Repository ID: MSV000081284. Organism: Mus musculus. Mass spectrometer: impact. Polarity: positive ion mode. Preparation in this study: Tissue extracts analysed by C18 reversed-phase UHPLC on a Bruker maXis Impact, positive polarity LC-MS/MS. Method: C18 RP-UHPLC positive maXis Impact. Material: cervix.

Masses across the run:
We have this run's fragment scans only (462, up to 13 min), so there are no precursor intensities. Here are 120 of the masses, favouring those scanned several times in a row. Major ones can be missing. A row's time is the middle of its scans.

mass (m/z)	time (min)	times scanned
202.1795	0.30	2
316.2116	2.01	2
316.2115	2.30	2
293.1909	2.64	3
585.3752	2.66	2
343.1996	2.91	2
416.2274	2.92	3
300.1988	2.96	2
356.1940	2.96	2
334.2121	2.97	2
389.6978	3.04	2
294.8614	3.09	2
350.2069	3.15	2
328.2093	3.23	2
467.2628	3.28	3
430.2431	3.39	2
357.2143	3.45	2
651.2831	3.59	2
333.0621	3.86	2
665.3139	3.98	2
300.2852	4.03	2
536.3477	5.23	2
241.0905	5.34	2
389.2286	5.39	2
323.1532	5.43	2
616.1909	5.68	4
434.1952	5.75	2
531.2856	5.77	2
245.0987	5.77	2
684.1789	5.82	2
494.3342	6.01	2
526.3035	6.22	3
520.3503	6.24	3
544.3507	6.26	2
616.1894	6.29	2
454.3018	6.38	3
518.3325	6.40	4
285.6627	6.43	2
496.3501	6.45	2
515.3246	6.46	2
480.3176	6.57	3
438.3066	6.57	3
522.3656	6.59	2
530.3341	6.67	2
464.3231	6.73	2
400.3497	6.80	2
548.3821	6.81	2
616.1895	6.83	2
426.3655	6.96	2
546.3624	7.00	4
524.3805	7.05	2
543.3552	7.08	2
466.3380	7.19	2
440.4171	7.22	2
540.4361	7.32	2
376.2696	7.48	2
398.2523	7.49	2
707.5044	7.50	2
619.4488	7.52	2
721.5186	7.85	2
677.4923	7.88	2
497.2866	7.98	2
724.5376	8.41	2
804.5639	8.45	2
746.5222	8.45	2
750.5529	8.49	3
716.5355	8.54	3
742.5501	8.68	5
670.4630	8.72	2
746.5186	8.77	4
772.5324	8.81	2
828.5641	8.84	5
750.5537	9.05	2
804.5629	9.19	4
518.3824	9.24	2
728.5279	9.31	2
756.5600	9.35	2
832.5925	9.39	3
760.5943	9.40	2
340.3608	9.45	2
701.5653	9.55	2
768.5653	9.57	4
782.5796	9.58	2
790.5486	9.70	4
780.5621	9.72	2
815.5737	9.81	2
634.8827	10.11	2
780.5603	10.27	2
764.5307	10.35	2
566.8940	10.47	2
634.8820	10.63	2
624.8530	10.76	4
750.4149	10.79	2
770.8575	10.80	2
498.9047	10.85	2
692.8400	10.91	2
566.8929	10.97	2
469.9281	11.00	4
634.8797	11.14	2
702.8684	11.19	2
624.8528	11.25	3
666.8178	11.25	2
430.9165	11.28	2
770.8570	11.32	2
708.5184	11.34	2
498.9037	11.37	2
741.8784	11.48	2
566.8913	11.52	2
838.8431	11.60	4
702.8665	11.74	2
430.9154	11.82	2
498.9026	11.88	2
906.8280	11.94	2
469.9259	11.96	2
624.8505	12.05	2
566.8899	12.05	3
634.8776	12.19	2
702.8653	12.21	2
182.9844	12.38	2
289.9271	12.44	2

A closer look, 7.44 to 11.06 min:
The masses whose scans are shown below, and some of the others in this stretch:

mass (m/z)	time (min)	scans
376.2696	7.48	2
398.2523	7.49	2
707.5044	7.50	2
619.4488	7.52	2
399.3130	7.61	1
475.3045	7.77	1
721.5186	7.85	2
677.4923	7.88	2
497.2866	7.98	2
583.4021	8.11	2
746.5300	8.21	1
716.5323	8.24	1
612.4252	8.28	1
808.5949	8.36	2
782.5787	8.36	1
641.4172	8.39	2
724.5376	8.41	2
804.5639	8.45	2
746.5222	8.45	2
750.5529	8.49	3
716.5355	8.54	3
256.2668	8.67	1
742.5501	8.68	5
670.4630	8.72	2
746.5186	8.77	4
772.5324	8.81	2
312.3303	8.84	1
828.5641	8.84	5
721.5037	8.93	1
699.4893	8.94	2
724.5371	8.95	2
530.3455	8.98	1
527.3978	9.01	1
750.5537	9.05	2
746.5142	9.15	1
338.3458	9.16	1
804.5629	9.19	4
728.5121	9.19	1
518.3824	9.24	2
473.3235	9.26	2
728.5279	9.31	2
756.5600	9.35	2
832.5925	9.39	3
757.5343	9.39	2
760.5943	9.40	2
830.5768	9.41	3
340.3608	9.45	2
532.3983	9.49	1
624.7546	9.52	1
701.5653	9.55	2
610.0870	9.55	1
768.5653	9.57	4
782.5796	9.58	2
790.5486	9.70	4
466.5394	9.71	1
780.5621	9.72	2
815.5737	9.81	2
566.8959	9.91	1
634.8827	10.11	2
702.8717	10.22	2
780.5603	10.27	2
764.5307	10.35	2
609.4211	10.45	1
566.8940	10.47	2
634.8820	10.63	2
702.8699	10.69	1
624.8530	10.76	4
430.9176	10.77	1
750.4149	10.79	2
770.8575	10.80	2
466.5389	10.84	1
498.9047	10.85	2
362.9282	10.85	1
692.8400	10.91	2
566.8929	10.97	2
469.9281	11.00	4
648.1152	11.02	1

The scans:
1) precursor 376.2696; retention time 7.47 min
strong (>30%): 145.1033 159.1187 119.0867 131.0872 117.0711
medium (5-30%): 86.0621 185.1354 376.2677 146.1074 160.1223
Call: Low-mass fragments fit 119.0867 C9H11+, 117.0711 C9H9+.

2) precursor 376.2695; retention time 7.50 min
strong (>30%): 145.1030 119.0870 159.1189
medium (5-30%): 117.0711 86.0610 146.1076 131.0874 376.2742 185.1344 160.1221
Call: Low-mass fragments fit 117.0711 C9H9+, 86.0610 C4H8NO+.

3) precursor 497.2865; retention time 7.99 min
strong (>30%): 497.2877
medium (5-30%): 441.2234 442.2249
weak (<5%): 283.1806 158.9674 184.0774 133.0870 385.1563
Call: Mass differences fit C4H8 to 441.2234. Low-mass fragments fit 133.0870 C6H13O3+.

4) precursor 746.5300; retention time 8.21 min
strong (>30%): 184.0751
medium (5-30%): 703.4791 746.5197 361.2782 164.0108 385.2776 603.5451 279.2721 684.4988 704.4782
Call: Tentatively the lipid PC 32:2;O (C40H76NO9P, [M+H]+).
Peak formulas, by exact mass: 164.0108 C4H7NO4P+; 184.0751 C12H10NO+; 361.2782 C26H35N+•; 385.2776 C28H35N+•; 684.4988 C38H71NO7P+ loss of C2H6O2; 703.4791 C37H70NO9P+•

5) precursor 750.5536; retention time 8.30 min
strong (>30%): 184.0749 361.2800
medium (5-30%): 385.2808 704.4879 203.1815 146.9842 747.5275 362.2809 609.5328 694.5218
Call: Mass differences fit C2H8NO4P to 609.5328.

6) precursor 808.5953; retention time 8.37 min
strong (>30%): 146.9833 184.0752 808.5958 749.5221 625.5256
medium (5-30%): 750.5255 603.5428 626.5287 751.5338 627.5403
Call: Mass differences fit C3H9N to 749.5221.

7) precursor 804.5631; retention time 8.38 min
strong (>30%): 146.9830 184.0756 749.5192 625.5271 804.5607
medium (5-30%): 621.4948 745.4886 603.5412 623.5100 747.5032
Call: Mass differences fit C3H9N to 745.4886.

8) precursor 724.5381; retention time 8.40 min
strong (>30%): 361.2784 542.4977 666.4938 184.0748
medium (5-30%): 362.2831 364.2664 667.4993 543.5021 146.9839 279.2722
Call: Candidate ion formulas, none certain: C41H74NO9+, score 0.24.

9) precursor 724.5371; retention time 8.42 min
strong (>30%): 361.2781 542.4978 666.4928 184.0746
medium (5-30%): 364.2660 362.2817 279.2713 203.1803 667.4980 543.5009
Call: Candidate ion formulas, none certain: C41H74NO9+, score 0.43.

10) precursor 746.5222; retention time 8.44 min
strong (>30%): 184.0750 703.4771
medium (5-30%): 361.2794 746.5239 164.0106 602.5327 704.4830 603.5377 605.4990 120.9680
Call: No confident match or formula.

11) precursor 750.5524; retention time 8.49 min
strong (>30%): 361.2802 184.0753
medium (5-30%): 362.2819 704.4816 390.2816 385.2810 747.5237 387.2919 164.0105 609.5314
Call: Mass differences fit C2H8NO4P to 609.5314.

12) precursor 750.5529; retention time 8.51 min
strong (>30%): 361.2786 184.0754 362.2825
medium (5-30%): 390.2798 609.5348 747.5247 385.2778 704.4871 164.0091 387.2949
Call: Mass differences fit C2H8NO4P to 609.5348.

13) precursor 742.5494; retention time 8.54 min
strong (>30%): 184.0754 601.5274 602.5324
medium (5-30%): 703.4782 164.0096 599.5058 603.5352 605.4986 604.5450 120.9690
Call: Mass differences fit C2H8NO4P to 601.5274. Candidate ion formulas, none certain: C41H76NO10+, score 0.21.

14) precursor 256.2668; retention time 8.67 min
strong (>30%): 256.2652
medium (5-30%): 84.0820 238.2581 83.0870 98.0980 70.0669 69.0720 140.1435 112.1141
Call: Low-mass fragments fit 84.0820 C5H10N+.

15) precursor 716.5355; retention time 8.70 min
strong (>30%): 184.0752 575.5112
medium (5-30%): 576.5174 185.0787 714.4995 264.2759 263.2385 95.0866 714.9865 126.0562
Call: Low-mass fragments fit 126.0562 C6H8NO2+, 95.0866 C7H11+.

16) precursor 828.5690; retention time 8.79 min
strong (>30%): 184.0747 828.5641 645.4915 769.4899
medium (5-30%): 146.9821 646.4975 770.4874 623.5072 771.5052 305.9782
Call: Tentative composition C43H84NNaO10P+. This ion alone may not settle the call.
Peak formulas, by exact mass: 146.9821 C2H5NaO4P+; 646.4975 C37H70NNaO4P+; 828.5641 C43H84NNaO10P+ (precursor)

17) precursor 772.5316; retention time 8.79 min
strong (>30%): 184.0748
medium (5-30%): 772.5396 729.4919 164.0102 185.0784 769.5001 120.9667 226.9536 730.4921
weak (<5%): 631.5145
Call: Tentative composition C43H76NNaO7P+. This ion alone may not settle the call.

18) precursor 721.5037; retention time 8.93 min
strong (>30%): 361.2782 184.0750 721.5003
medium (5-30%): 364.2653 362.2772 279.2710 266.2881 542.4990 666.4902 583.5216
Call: Unknown.

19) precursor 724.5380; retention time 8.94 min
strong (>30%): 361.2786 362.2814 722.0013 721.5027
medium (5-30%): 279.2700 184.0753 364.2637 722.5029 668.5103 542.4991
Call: Unassigned.

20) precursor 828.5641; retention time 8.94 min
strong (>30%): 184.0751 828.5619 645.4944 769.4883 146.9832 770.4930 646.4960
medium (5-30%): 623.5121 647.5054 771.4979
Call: Mass differences fit C3H9N to 769.4883.

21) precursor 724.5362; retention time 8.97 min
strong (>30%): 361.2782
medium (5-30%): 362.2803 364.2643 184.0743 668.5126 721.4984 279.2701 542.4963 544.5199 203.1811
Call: Candidate ion formulas, none certain: C41H74NO9+, score 0.41.

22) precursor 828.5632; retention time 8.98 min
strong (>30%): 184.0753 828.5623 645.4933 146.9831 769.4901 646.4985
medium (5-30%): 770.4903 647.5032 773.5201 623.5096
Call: Mass differences fit C3H9N to 769.4901.

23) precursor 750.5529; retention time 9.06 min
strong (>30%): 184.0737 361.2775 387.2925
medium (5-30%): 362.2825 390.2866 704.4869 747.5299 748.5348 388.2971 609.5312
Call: No confident match or formula.

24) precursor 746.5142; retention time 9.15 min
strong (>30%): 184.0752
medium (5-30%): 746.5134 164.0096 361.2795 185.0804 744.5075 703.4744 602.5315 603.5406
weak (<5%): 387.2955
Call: Tentative composition C41H74NNaO7P+. This ion alone may not settle the call.
Peak formulas, by exact mass: 164.0096 C2H8NNaO4P+; 184.0752 C12H10NO+; 746.5134 C41H74NNaO7P+ (precursor)

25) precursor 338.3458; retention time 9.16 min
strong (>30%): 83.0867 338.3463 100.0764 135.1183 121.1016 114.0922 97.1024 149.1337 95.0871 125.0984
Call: Low-mass fragments fit 121.1016 C9H13+, 114.0922 C6H12NO+, 100.0764 C5H10NO+, 97.1024 C7H13+, 83.0867 C6H11+.

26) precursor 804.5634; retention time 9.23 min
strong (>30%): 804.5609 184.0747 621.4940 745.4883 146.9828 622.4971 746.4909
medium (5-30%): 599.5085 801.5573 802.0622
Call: Mass differences fit C3H9N to 745.4883.

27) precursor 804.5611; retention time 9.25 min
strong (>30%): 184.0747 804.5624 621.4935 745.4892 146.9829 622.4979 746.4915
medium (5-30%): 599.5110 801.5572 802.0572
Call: Mass differences fit C3H9N to 745.4892.

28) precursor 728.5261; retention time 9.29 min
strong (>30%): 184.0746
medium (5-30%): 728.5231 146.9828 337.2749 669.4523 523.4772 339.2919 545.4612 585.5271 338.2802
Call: C40H75NO8P+; most likely C40H74NO8P as [M+H]+. No structure assigned.
Peak formulas, by exact mass: 184.0746 C5H15NO4P+; 337.2749 C21H37O3+; 523.4772 C36H61NO+•; 585.5271 C39H69O3+; 669.4523 C37H66O8P+ loss of C3H9N; 728.5231 C40H75NO8P+ (precursor)

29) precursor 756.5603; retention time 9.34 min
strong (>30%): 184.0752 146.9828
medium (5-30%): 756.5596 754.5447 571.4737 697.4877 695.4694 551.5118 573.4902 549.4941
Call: C42H79NO8P+; most likely C42H78NO8P as [M+H]+. No structure assigned. This scan alone may not settle the call.
Peak formulas, by exact mass: 184.0752 C12H10NO+; 571.4737 C37H63O4+; 573.4902 C37H65O4+; 756.5596 C42H79NO8P+ (precursor)

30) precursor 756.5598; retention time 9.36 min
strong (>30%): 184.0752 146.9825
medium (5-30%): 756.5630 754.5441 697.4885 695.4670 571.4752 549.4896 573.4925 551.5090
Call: C42H79NO8P+; most likely C42H78NO8P as [M+H]+. No structure assigned. Class: Glycerophospholipids.
Peak formulas, by exact mass: 184.0752 C12H10NO+; 549.4896 C35H65O4+; 571.4752 C37H63O4+; 756.5630 C42H79NO8P+ (precursor)

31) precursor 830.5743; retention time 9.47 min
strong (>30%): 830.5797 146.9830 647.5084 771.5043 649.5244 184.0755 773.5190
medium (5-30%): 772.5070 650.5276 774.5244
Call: Mass differences fit C3H9N to 771.5043.

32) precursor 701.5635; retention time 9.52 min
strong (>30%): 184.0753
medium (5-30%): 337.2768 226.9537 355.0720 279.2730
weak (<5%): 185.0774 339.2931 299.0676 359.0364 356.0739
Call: sphingomyelin; SM 34:2;O2; C39H77N2O6P; [M+H]+.
Peak formulas, by exact mass: 184.0753 C12H10NO+

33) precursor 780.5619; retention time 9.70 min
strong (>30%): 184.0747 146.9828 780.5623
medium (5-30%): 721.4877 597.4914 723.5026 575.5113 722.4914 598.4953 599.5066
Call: Tentatively the lipid PC 36:5 (C44H78NO8P, [M+H]+).
Peak formulas, by exact mass: 599.5066 C39H67O4+; 780.5623 C44H79NO8P+ (precursor)

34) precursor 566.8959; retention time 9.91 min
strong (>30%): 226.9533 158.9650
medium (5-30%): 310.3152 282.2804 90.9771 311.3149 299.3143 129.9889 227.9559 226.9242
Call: Likely inorganic or metal-containing ion.

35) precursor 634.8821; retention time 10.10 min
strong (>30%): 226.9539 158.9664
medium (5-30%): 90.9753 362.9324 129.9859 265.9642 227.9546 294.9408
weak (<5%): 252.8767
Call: Likely inorganic or metal-containing ion.

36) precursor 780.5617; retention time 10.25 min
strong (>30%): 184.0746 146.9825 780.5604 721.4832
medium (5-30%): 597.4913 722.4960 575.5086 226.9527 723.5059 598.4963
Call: Tentatively the lipid PC 36:5 (C44H78NO8P, [M+H]+).
Peak formulas, by exact mass: 184.0746 C5H15NO4P+; 721.4832 C41H70O8P+ loss of C3H9N; 780.5604 C44H79NO8P+ (precursor)

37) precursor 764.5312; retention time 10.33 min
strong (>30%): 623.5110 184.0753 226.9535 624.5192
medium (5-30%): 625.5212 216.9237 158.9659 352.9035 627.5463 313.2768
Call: Mass differences fit C2H8NO4P to 623.5110.

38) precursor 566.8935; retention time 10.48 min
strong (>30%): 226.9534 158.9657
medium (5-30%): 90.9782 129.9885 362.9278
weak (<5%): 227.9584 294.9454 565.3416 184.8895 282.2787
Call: Likely inorganic or metal-containing ion.

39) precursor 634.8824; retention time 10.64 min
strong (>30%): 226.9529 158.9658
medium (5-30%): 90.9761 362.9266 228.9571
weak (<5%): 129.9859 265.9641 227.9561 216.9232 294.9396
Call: Likely inorganic or metal-containing ion.

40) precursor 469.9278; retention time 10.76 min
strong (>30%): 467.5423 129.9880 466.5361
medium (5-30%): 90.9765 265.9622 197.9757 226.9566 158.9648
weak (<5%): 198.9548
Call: Likely inorganic or metal-containing ion.

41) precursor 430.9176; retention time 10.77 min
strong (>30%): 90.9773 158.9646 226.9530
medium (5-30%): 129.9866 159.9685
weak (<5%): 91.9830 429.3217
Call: Likely salt cluster ion.

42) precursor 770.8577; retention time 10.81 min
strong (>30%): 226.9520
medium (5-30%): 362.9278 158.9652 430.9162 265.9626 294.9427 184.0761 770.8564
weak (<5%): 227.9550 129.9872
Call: Probably not a sample metabolite as such: salt cluster ion, C11H7O18F6Na10+. This scan alone may not settle the call.

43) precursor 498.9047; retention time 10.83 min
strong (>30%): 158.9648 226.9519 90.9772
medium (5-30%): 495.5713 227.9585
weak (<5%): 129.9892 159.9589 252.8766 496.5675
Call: Likely salt cluster ion.

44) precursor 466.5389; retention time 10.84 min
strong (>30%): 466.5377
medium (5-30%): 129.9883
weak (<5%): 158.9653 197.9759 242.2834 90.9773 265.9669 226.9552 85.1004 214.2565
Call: Likely inorganic or metal-containing ion.

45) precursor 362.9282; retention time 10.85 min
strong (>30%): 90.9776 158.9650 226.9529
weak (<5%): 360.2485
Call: Likely salt cluster ion.

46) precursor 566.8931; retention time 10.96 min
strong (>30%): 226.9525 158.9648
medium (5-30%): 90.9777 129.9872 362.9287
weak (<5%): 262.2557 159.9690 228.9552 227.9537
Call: Likely salt cluster ion.

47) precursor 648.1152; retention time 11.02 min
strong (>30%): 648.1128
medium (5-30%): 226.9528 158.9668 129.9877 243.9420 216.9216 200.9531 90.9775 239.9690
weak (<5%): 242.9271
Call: Likely inorganic or metal-containing ion.

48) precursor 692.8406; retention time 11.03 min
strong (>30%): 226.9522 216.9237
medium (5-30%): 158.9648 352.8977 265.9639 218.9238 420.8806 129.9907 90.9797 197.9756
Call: Likely inorganic or metal-containing ion.

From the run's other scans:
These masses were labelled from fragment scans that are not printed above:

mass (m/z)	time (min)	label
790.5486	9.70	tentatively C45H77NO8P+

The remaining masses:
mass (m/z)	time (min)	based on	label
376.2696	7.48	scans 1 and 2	not assigned
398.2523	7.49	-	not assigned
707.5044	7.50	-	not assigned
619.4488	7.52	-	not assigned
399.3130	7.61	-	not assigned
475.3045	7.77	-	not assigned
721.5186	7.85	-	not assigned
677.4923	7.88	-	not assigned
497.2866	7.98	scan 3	not assigned
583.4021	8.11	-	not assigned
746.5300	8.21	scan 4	tentatively PC 32:2;O, C40H76NO9P [M+H]+
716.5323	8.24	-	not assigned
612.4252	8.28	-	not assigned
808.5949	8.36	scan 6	not assigned
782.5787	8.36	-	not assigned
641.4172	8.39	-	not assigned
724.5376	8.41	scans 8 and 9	not assigned
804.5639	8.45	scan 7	not assigned
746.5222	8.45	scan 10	not assigned
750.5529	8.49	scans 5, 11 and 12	not assigned
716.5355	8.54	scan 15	not assigned
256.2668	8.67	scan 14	not assigned
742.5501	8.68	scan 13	not assigned
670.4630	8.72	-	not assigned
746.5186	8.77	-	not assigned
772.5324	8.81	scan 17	tentatively C43H76NNaO7P+
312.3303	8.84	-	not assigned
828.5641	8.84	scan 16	tentatively C43H84NNaO10P+
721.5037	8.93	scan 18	not assigned
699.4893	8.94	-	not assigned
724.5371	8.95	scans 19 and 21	not assigned
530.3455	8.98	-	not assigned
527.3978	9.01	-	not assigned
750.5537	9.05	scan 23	not assigned
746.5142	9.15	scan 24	tentatively C41H74NNaO7P+
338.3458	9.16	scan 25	not assigned
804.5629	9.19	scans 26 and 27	not assigned
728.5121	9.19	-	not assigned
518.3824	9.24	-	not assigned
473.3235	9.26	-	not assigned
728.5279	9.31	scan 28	probably C40H74NO8P [M+H]+
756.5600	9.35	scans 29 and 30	probably C42H78NO8P [M+H]+
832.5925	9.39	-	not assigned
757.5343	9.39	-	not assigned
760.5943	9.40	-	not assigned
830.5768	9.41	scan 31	not assigned
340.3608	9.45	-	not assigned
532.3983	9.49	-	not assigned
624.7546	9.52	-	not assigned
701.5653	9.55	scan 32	SM 34:2;O2, C39H77N2O6P [M+H]+
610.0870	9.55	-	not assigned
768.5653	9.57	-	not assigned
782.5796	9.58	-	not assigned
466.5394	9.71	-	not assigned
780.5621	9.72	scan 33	tentatively PC 36:5, C44H78NO8P [M+H]+
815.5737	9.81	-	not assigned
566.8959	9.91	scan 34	probably an inorganic or metal-containing ion
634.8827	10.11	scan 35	probably an inorganic or metal-containing ion
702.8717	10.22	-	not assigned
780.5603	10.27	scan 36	tentatively PC 36:5, C44H78NO8P [M+H]+
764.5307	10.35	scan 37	not assigned
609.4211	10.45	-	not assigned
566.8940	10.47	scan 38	probably an inorganic or metal-containing ion
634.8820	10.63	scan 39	probably an inorganic or metal-containing ion
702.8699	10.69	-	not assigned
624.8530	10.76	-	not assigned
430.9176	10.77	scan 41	probably a salt cluster ion
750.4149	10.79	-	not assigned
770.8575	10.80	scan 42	probably a salt cluster ion
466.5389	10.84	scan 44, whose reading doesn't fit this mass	not assigned
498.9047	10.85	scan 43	probably a salt cluster ion
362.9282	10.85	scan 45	probably a salt cluster ion
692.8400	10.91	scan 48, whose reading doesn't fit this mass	not assigned
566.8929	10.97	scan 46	probably a salt cluster ion
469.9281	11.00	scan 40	probably an inorganic or metal-containing ion
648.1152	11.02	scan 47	probably an inorganic or metal-containing ion